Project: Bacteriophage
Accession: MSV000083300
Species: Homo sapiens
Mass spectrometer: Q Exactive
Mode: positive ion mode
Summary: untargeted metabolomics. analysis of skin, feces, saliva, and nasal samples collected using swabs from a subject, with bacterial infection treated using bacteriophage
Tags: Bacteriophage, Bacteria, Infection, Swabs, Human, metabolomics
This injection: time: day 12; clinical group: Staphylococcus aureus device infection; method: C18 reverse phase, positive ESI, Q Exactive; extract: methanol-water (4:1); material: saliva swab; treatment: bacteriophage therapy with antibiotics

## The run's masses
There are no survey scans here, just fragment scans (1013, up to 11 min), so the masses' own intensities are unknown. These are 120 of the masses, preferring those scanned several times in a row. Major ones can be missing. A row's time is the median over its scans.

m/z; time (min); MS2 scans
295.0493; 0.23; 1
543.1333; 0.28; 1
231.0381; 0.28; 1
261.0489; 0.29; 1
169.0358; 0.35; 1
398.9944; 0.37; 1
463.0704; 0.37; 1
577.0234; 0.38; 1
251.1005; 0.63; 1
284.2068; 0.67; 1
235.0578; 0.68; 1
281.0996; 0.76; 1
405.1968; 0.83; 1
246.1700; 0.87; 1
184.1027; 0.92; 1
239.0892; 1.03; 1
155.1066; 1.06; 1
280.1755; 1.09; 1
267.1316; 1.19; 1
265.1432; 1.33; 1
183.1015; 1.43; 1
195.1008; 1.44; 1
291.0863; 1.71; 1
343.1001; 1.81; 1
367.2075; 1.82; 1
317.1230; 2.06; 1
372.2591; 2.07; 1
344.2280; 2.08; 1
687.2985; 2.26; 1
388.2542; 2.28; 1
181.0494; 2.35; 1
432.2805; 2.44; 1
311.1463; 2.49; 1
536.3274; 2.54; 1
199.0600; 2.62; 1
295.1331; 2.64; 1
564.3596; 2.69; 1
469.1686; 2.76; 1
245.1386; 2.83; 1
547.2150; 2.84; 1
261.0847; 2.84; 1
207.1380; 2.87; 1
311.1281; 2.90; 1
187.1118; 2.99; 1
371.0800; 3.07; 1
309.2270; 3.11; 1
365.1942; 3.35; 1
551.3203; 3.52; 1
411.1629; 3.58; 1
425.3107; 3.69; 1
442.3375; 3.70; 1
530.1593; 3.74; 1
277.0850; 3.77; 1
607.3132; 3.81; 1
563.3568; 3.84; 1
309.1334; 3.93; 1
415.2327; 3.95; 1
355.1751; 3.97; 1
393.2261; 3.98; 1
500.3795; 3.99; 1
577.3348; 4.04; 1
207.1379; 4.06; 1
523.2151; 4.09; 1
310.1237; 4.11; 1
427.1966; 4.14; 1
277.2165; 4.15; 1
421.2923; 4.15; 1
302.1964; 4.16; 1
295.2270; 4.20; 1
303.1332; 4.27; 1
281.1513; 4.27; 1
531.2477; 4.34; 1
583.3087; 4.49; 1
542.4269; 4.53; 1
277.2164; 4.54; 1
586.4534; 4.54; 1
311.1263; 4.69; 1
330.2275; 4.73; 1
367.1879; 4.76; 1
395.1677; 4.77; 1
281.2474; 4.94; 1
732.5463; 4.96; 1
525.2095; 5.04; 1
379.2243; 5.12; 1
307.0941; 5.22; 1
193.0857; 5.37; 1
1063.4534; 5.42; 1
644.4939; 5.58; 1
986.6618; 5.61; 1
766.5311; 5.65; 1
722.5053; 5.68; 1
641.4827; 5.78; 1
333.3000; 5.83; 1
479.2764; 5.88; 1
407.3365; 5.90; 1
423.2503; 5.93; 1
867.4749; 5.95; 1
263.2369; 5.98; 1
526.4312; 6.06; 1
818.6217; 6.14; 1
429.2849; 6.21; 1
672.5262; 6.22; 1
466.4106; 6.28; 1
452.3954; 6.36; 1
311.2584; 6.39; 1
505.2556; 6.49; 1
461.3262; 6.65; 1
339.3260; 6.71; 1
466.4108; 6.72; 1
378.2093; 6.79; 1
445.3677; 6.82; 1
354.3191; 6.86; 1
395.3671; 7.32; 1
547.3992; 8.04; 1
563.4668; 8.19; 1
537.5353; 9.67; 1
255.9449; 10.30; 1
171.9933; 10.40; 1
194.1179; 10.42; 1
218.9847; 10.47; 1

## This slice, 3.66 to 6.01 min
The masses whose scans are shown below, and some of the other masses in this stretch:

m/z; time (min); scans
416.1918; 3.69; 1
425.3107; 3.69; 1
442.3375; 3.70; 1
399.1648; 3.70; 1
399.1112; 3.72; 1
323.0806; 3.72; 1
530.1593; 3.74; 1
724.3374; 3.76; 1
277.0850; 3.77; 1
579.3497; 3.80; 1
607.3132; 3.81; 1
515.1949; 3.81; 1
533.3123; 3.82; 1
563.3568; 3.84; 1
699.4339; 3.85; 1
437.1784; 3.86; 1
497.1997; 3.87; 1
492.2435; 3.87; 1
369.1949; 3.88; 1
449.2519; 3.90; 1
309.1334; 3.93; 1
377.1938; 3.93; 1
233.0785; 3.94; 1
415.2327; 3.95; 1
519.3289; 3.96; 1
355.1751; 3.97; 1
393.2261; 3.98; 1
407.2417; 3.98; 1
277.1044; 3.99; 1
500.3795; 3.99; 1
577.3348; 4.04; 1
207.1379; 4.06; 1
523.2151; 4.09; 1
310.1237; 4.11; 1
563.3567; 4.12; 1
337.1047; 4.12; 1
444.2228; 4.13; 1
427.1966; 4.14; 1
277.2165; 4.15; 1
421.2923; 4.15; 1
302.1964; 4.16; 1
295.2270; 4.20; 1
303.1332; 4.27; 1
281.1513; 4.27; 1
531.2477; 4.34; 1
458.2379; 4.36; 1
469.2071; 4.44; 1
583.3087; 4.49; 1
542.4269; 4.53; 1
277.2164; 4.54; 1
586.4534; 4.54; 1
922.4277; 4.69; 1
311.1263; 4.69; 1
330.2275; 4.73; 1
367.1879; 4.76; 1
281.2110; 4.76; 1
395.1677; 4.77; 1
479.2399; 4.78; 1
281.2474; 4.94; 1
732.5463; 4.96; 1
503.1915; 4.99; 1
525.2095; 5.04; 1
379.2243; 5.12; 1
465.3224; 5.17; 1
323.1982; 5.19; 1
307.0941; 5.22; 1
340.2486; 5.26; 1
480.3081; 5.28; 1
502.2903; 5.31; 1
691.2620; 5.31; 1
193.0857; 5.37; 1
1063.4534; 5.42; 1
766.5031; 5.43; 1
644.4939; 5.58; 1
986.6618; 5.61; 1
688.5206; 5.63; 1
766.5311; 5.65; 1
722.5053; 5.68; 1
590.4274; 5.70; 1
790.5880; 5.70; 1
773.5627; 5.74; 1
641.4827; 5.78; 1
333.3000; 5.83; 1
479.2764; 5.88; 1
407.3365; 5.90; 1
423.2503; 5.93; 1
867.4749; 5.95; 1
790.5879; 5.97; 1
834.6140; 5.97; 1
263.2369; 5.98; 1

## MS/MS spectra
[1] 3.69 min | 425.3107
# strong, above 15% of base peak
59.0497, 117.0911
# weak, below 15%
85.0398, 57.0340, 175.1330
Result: PPG (7), C21H44O8, [M+H]+, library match (level 2). SMILES CC(O)COC(C)COC(C)COC(C)COC(C)COC(C)COC(C)CO Isomers are not excluded.
Peaks: 175.1330 C9H19O3+; 117.0911 C6H13O2+; 59.0497 C3H7O+; 57.0340 C3H5O+

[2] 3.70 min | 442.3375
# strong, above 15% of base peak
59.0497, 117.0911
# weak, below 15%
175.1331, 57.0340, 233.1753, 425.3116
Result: Comes out with scan 1, and together they fit one molecule, C21H44O8, as [M+H]+ there and [M+NH4]+ here. [M+NH4]+ of C21H44O8, probably PPG (7), CC(O)COC(C)COC(C)COC(C)COC(C)COC(C)COC(C)CO. (p = 0.86). Likely class: Organooxygen compounds.
Candidates for C21H44O8 [M+NH4]+, with the chance of each: PPG (7), CC(O)COC(C)COC(C)COC(C)COC(C)COC(C)COC(C)CO: 0.86; CC(O)COCC(C)OCC(C)OCC(C)OCC(C)OCC(C)OCC(C)O: 0.03; none of these: 0.11
Peaks: 175.1331 C9H19O3+; 117.0911 C6H13O2+; 59.0497 C3H7O+; 57.0340 C3H5O+

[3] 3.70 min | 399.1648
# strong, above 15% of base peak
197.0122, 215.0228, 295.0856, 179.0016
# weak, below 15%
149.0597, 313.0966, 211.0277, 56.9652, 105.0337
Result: Ion formula C19H27O9+; adduct and structure open. A better scan would help confirm this. Much of the strong signal is not assigned to this ion.

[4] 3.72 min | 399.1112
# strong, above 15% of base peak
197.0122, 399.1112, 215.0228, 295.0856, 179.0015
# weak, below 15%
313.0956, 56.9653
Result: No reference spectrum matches. Ranked ion formulas (unconfirmed): C18H23O8S+ 0.31.

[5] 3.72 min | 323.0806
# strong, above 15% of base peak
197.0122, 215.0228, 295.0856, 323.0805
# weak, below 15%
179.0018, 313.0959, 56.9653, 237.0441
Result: Likely metal adduct ion. (p = 0.71)

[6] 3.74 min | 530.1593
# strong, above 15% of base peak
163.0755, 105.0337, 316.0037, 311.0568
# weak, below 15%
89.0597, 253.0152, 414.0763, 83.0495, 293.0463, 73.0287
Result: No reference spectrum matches. Ranked ion formulas (unconfirmed): C25H28N3O8S+ 0.26. By mass alone: 89.0597 C4H9O2+, 83.0495 C5H7O+, 73.0287 C3H5O2+.

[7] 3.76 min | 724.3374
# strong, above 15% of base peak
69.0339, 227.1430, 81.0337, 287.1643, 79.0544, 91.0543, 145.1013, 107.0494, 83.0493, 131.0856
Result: Best ion formula, uncertain: C32H54NO17+. (p = 0.56).
Peaks: 287.1643 C18H23O3+; 227.1430 C16H19O+; 145.1013 C11H13+; 131.0856 C10H11+; 107.0494 C7H7O+; 91.0543 C7H7+; 83.0493 C5H7O+; 81.0337 C5H5O+; 79.0544 C6H7+; 69.0339 C4H5O+

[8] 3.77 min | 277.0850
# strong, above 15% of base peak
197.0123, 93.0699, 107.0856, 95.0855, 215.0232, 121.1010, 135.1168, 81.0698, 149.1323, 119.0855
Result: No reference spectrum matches. No confident formula. By mass alone: 135.1168 C10H15+, 121.1010 C9H13+, 119.0855 C9H11+, 107.0856 C8H11+, 95.0855 C7H11+, 93.0699 C7H9+, 81.0698 C6H9+.

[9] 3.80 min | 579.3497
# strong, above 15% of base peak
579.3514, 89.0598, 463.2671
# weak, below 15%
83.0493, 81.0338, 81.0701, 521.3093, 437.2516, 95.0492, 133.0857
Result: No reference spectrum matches. No confident formula. By mass alone: 133.0857 C6H13O3+, 95.0492 C6H7O+, 89.0598 C4H9O2+, 83.0493 C5H7O+, 81.0701 C6H9+, 81.0338 C5H5O+. Commonly read as 133.0857 (polyethylene glycol unit), 89.0598 (polyethylene glycol unit), though other structures fit.

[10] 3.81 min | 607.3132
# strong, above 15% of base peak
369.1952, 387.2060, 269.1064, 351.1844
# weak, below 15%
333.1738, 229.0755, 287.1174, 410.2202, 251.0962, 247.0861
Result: Likely formula C33H42N4O7 ([M+H]+, ion C33H43N4O7+). (p = 0.82). Likely class: Tetrapyrroles and derivatives. A better scan would help confirm this.
Peaks: 387.2060 C25H27N2O2+; 369.1952 C25H25N2O+; 287.1174 C19H15N2O+; 247.0861 C16H11N2O+; 229.0755 C16H9N2+

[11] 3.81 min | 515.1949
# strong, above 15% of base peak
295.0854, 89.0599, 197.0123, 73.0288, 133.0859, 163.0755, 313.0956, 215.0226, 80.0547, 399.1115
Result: Likely metal adduct ion. (p = 0.51)

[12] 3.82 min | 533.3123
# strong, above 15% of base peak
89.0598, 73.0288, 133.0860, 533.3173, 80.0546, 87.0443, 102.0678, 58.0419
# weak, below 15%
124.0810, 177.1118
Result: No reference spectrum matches. Ranked ion formulas (unconfirmed): C30H45O8+ 0.23. By mass alone: 133.0860 C6H13O3+, 89.0598 C4H9O2+, 87.0443 C4H7O2+, 73.0288 C3H5O2+. Commonly read as 133.0860 (polyethylene glycol unit), 89.0598 (polyethylene glycol unit), though other structures fit.

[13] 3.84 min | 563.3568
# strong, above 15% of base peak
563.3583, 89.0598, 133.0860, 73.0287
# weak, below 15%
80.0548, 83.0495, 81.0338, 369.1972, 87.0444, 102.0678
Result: Best ion formula, uncertain: C32H51O8+. The call may need more than this one scan. (p = 0.56).
Peaks: 563.3583 C32H51O8+ precursor; 87.0444 C4H7O2+; 83.0495 C5H7O+; 81.0338 C5H5O+; 73.0287 C3H5O2+

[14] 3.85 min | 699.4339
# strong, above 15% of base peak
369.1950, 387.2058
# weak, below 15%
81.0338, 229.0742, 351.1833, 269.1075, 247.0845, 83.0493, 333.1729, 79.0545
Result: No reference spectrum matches. Ranked ion formulas (unconfirmed): C36H64N2O9P+ 0.11. By mass alone: 83.0493 C5H7O+, 81.0338 C5H5O+, 79.0545 C6H7+.

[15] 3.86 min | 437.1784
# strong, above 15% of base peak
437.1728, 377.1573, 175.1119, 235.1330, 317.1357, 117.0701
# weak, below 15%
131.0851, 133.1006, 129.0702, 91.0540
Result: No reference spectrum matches. Ranked ion formulas (unconfirmed): C20H30NaO9+ 0.27. Neutral losses: C2H4O2 to 377.1573. By mass alone: 129.0702 C10H9+, 117.0701 C9H9+, 91.0540 C7H7+.

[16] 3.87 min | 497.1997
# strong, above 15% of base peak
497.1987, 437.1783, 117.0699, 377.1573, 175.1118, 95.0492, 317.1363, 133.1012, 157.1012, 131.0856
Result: Likely formula C22H34O11 ([M+Na]+, ion C22H34NaO11+). (p = 0.81).
Peaks: 497.1987 C22H34NaO11+ precursor; 437.1783 C20H30NaO9+ loss of C2H4O2; 377.1573 C18H26NaO7+; 317.1363 C16H22NaO5+; 175.1118 C12H15O+; 157.1012 C12H13+; 133.1012 C10H13+; 131.0856 C10H11+; 117.0699 C9H9+; 95.0492 C6H7O+

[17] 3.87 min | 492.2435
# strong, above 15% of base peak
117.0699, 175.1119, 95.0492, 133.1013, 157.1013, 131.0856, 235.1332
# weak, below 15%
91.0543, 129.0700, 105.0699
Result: Comes out with scan 16, and the two masses fit one molecule, C22H34O11, as [M+Na]+ there and [M+NH4]+ here. That would make the ion C22H38NO11+.
Peaks: 235.1332 C14H19O3+; 175.1119 C12H15O+; 157.1013 C12H13+; 133.1013 C10H13+; 131.0856 C10H11+; 129.0700 C10H9+; 117.0699 C9H9+; 105.0699 C8H9+; 95.0492 C6H7O+; 91.0543 C7H7+

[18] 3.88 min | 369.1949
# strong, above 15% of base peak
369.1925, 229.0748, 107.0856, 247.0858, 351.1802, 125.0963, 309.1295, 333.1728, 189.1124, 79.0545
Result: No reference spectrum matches. No confident formula. Neutral losses: 2 H2O to 333.1728. By mass alone: 125.0963 C8H13O+, 107.0856 C8H11+, 79.0545 C6H7+.

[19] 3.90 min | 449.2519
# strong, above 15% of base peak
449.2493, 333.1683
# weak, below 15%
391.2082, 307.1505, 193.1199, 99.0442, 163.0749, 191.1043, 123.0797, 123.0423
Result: Best ion formula, uncertain: C23H38NaO7+. A better scan would help confirm this. (p = 0.74).
Peaks: 449.2493 C23H38NaO7+ precursor; 391.2082 C20H32NaO6+ loss of C3H6O; 333.1683 C17H26NaO5+; 193.1199 C10H18NaO2+; 191.1043 C10H16NaO2+; 163.0749 C10H11O2+; 123.0797 C8H11O+; 123.0423 C5H8NaO2+; 99.0442 C5H7O2+

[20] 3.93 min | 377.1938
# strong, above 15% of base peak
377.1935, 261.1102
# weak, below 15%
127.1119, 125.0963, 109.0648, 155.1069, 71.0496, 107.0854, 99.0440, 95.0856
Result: Tentatively CC(=O)OC1C(O)C(C)(O)C(C=CC(=O)O)C2(C)CCCC(C)(C)C12 (C19H30O6, [M+Na]+). (p = 0.55).
Candidates for C19H30O6 [M+Na]+, with the chance of each: CC(=O)OC1C(O)C(C)(O)C(C=CC(=O)O)C2(C)CCCC(C)(C)C12: 0.55; none of these: 0.45
Peaks: 377.1935 C19H30NaO6+ precursor; 261.1102 C13H18NaO4+; 155.1069 C9H15O2+; 127.1119 C8H15O+; 125.0963 C8H13O+; 109.0648 C7H9O+; 107.0854 C8H11+; 99.0440 C5H7O2+; 95.0856 C7H11+; 71.0496 C4H7O+

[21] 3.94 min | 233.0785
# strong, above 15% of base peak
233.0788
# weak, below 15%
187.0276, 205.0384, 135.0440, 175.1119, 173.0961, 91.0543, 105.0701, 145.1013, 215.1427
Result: Best ion formula, uncertain: C11H14NaO4+. A better scan would help confirm this.

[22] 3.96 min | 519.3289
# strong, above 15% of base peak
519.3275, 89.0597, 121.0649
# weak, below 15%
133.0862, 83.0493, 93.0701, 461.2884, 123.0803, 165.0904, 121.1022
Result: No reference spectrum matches. No confident formula. By mass alone: 133.0862 C6H13O3+, 123.0803 C8H11O+, 121.0649 C8H9O+, 93.0701 C7H9+, 89.0597 C4H9O2+, 83.0493 C5H7O+. Commonly read as 133.0862 (polyethylene glycol unit), 89.0597 (polyethylene glycol unit), though other structures fit.

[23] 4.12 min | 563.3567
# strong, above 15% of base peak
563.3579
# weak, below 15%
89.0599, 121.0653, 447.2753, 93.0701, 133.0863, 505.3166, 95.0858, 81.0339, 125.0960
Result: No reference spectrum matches. No confident formula. By mass alone: 133.0863 C6H13O3+, 125.0960 C8H13O+, 121.0653 C8H9O+, 95.0858 C7H11+, 93.0701 C7H9+, 89.0599 C4H9O2+, 81.0339 C5H5O+. Commonly read as 133.0863 (polyethylene glycol unit), 89.0599 (polyethylene glycol unit), though other structures fit.

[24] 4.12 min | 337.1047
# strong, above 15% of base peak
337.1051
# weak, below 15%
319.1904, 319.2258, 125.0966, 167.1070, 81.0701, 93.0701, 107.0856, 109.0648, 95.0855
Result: Likely formula C18H18O5 ([M+Na]+, ion C18H18NaO5+). This ion alone may not settle the call. (p = 0.78).
Peaks: 337.1051 C18H18NaO5+ precursor; 167.1070 C10H15O2+; 125.0966 C8H13O+; 109.0648 C7H9O+; 107.0856 C8H11+; 95.0855 C7H11+; 93.0701 C7H9+; 81.0701 C6H9+

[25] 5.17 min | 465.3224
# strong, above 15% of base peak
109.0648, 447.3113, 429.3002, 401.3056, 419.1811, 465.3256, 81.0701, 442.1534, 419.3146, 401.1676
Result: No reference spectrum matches. Ranked ion formulas (unconfirmed): C27H45O6+ 0.74. If C27H45O6+: peaks explained: 447.3113 C27H43O5+, 429.3002 C27H41O4+, 419.3146 C26H43O4+, 401.3056 C26H41O3+, 109.0648 C7H9O+, 81.0701 C6H9+. Neutral losses: H2O to 447.3113, CH2O2 + H2O to 401.3056.

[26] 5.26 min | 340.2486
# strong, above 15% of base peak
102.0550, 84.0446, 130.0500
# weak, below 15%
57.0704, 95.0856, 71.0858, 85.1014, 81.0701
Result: [M+H-H2O]+ of C19H35NO5; probably 2-(tetradecanoylamino)pentanedioic acid, CCCCCCCCCCCCCC(=O)NC(CCC(=O)O)C(=O)O or a near isomer. (p = 0.73). Likely class: Carboxylic acids and derivatives.
Peaks: 130.0500 C5H8NO3+; 102.0550 C4H8NO2+; 95.0856 C7H11+; 84.0446 C4H6NO+; 71.0858 C5H11+; 57.0704 C4H9+

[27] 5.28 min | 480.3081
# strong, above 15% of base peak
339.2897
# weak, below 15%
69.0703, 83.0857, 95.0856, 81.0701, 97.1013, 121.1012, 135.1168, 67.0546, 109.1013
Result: [M+H]+ of LPE 18:1, C23H46NO7P (rule-based lipid annotation).
Peaks: 339.2897 C21H39O3+; 135.1168 C10H15+; 121.1012 C9H13+; 109.1013 C8H13+; 97.1013 C7H13+; 95.0856 C7H11+; 83.0857 C6H11+; 81.0701 C6H9+; 69.0703 C5H9+; 67.0546 C5H7+

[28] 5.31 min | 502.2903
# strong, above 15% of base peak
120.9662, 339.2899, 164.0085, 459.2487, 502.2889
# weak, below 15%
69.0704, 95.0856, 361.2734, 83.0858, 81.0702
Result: Elutes with scan 27, and together they fit one molecule, C23H46NO7P, as [M+H]+ there and [M+Na]+ here. So this ion is probably C23H46NNaO7P+.
Peaks: 502.2889 C23H46NNaO7P+ precursor; 459.2487 C21H41NaO7P+ loss of C2H5N; 339.2899 C21H39O3+; 164.0085 C2H8NNaO4P+; 95.0856 C7H11+; 83.0858 C6H11+; 81.0702 C6H9+; 69.0704 C5H9+

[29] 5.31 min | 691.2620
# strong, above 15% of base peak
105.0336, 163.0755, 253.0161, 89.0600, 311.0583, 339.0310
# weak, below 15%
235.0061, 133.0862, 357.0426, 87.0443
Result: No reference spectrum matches. No confident formula. By mass alone: 133.0862 C6H13O3+, 89.0600 C4H9O2+, 87.0443 C4H7O2+. Commonly read as 89.0600 (polyethylene glycol unit), though other structures fit.

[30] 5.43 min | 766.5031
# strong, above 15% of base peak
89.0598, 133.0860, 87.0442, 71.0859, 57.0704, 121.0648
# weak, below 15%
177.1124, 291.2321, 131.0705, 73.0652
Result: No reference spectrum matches. No confident formula. By mass alone: 133.0860 C6H13O3+, 131.0705 C6H11O3+, 121.0648 C8H9O+, 89.0598 C4H9O2+, 87.0442 C4H7O2+, 73.0652 C4H9O+, 71.0859 C5H11+, 57.0704 C4H9+. Commonly read as 133.0860 (polyethylene glycol unit), 89.0598 (polyethylene glycol unit), though other structures fit.

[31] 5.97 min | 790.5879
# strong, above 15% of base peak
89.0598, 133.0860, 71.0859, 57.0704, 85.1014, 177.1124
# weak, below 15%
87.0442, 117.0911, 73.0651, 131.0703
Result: Likely formula C39H80O14 ([M+NH4]+, ion C39H84NO14+). (p = 0.90). Likely class: Organooxygen compounds.
Candidates for C39H80O14 [M+NH4]+, with the chance of each: CCCCCCCCCCCCCOCCOCCOCCOCCOCCOCCOCCOCCOCCOCCOCCOCCOCCO: 0.26; CC(C)CCCCCCCCCCOCCOCCOCCOCCOCCOCCOCCOCCOCCOCCOCCOCCOCCO: 0.05; none of these: 0.69
Peaks: 177.1124 C8H17O4+; 133.0860 C6H13O3+; 131.0703 C6H11O3+; 117.0911 C6H13O2+; 89.0598 C4H9O2+; 87.0442 C4H7O2+; 85.1014 C6H13+; 73.0651 C4H9O+; 71.0859 C5H11+; 57.0704 C4H9+

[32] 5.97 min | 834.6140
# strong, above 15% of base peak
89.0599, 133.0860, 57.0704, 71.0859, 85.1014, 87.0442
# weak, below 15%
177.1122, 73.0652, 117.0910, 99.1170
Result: Likely formula C41H84O15 ([M+NH4]+, ion C41H88NO15+). (p = 0.83). Likely class: Organooxygen compounds.
Candidates for C41H84O15 [M+NH4]+, with the chance of each: CCCCCCCCCCCCCOCCOCCOCCOCCOCCOCCOCCOCCOCCOCCOCCOCCOCCOCCO: 0.28; CC(C)CCCCCCCCCCOCCOCCOCCOCCOCCOCCOCCOCCOCCOCCOCCOCCOCCOCCO: 0.06; none of these: 0.66
Peaks: 177.1122 C8H17O4+; 133.0860 C6H13O3+; 117.0910 C6H13O2+; 99.1170 C7H15+; 89.0599 C4H9O2+; 87.0442 C4H7O2+; 85.1014 C6H13+; 73.0652 C4H9O+; 71.0859 C5H11+; 57.0704 C4H9+

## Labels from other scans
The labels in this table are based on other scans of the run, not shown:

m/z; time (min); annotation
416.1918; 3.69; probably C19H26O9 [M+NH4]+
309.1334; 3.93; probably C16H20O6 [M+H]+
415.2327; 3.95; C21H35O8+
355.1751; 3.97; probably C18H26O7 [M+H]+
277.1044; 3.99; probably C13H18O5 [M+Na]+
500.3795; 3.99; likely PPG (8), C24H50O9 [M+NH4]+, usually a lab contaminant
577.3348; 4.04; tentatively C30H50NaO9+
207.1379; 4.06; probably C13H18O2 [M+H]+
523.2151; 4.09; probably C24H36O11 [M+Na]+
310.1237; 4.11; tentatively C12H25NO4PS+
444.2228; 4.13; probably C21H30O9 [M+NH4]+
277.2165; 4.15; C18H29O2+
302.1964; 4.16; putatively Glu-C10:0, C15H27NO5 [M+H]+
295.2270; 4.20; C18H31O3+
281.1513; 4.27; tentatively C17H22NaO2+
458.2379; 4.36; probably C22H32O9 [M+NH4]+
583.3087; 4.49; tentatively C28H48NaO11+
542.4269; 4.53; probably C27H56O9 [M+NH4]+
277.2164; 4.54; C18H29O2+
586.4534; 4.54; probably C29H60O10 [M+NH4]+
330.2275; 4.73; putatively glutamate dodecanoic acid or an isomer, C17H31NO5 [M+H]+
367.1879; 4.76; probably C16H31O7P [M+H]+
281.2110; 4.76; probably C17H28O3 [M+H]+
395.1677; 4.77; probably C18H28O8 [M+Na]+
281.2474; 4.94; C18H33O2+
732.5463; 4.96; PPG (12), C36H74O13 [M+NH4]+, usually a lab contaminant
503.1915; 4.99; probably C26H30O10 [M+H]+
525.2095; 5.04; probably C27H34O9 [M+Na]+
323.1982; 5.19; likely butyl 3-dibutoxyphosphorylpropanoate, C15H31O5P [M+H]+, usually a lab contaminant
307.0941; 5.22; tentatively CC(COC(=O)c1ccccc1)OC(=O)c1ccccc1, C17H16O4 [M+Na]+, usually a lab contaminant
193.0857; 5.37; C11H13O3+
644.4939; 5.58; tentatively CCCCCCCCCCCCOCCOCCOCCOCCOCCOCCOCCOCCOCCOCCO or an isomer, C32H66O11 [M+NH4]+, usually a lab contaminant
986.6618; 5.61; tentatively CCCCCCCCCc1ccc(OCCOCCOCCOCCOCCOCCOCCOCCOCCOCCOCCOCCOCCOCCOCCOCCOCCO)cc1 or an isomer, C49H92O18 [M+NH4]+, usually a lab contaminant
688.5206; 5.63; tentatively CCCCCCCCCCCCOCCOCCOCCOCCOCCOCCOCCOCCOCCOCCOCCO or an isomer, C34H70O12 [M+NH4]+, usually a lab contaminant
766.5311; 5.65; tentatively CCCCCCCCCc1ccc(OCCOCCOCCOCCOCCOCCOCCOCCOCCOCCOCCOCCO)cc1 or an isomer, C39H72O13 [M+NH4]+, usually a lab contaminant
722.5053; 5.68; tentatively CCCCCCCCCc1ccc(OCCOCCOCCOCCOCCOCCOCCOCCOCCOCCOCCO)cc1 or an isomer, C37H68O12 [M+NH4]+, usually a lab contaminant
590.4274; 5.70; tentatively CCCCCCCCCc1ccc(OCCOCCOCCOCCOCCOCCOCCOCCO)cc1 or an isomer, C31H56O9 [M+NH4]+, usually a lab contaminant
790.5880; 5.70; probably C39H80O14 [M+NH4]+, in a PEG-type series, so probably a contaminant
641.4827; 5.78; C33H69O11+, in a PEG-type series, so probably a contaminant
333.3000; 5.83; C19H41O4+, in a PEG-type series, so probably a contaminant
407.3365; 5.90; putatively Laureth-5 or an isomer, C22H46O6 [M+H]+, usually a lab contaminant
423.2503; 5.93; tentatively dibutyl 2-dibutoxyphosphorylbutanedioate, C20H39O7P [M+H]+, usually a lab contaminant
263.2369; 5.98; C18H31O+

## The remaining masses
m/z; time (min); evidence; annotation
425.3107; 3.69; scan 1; putatively PPG (7), C21H44O8 [M+H]+, usually a lab contaminant
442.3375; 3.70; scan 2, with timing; probably [M+NH4]+ of the molecule that gives 425.3107 (putatively PPG (7)), usually a lab contaminant
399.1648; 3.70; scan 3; probably C19H27O9+ (the spectrum may be mixed)
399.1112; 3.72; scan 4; unknown
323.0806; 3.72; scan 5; probably a metal adduct ion
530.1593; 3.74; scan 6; unknown
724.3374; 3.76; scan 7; tentatively C32H54NO17+
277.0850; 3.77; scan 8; unknown
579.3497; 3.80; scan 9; unknown
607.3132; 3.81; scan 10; probably C33H42N4O7 [M+H]+
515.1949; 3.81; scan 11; probably a metal adduct ion
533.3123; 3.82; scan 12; unknown
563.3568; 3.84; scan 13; tentatively C32H51O8+
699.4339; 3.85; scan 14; unknown
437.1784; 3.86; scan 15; unknown
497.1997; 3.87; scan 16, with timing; probably [M+Na]+ of the molecule that gives 492.2435 (C22H34O11)
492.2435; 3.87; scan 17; probably C22H34O11 [M+NH4]+
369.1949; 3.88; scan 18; unknown
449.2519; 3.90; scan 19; tentatively C23H38NaO7+
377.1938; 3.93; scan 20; tentatively CC(=O)OC1C(O)C(C)(O)C(C=CC(=O)O)C2(C)CCCC(C)(C)C12, C19H30O6 [M+Na]+
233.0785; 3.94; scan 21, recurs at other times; tentatively C11H14NaO4+ (perhaps background, or a peak's tail)
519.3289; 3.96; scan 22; unknown
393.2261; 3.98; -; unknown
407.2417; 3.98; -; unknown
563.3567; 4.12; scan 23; unknown
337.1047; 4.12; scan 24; probably C18H18O5 [M+Na]+
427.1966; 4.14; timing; probably [M+H]+ of the molecule that gives 444.2228 (C21H30O9)
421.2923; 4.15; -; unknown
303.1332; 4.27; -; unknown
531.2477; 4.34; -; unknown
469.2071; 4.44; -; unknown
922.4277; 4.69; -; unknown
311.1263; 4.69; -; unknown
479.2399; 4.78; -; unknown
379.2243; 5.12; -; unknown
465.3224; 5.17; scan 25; unknown
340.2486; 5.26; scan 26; likely 2-(tetradecanoylamino)pentanedioic acid or an isomer, C19H35NO5 [M+H-H2O]+
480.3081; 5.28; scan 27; LPE 18:1, C23H46NO7P [M+H]+
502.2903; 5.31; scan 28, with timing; probably [M+Na]+ of the molecule that gives 480.3081 (LPE 18:1)
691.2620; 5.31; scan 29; unknown
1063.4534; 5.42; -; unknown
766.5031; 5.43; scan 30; unknown
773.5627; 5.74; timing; probably [M+H]+ of the molecule that gives 790.5880 (C39H80O14), in a PEG-type series, so probably a contaminant
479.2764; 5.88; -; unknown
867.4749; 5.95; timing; probably [2M+Na]+ of the molecule that gives 423.2503 (tentatively dibutyl 2-dibutoxyphosphorylbutanedioate), usually a lab contaminant
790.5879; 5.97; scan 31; probably C39H80O14 [M+NH4]+, in a PEG-type series, so probably a contaminant
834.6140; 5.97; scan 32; probably C41H84O15 [M+NH4]+, in a PEG-type series, so probably a contaminant

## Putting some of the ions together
- At 3.69 min, 2 masses probably come from one molecule, putatively PPG (7) (C21H44O8), usually a lab contaminant: 425.3107 [M+H]+ and 442.3375 [M+NH4]+.
- At 3.87 min, 2 masses probably come from one molecule, C22H34O11: 492.2435 [M+NH4]+ and 497.1997 [M+Na]+.
- At 4.13 min, 2 masses probably come from one molecule, C21H30O9: 444.2228 [M+NH4]+ and 427.1966 [M+H]+.
- At 5.28 min, 2 masses probably come from one molecule, LPE 18:1 (C23H46NO7P): 480.3081 [M+H]+ and 502.2903 [M+Na]+.
- At 5.70 min, 2 masses probably come from one molecule, C39H80O14, in a PEG-type series, so probably a contaminant: 790.5880 [M+NH4]+ and 773.5627 [M+H]+.
- At 5.93 min, 2 masses probably come from one molecule, tentatively dibutyl 2-dibutoxyphosphorylbutanedioate (C20H39O7P), usually a lab contaminant: 423.2503 [M+H]+ and 867.4749 [2M+Na]+.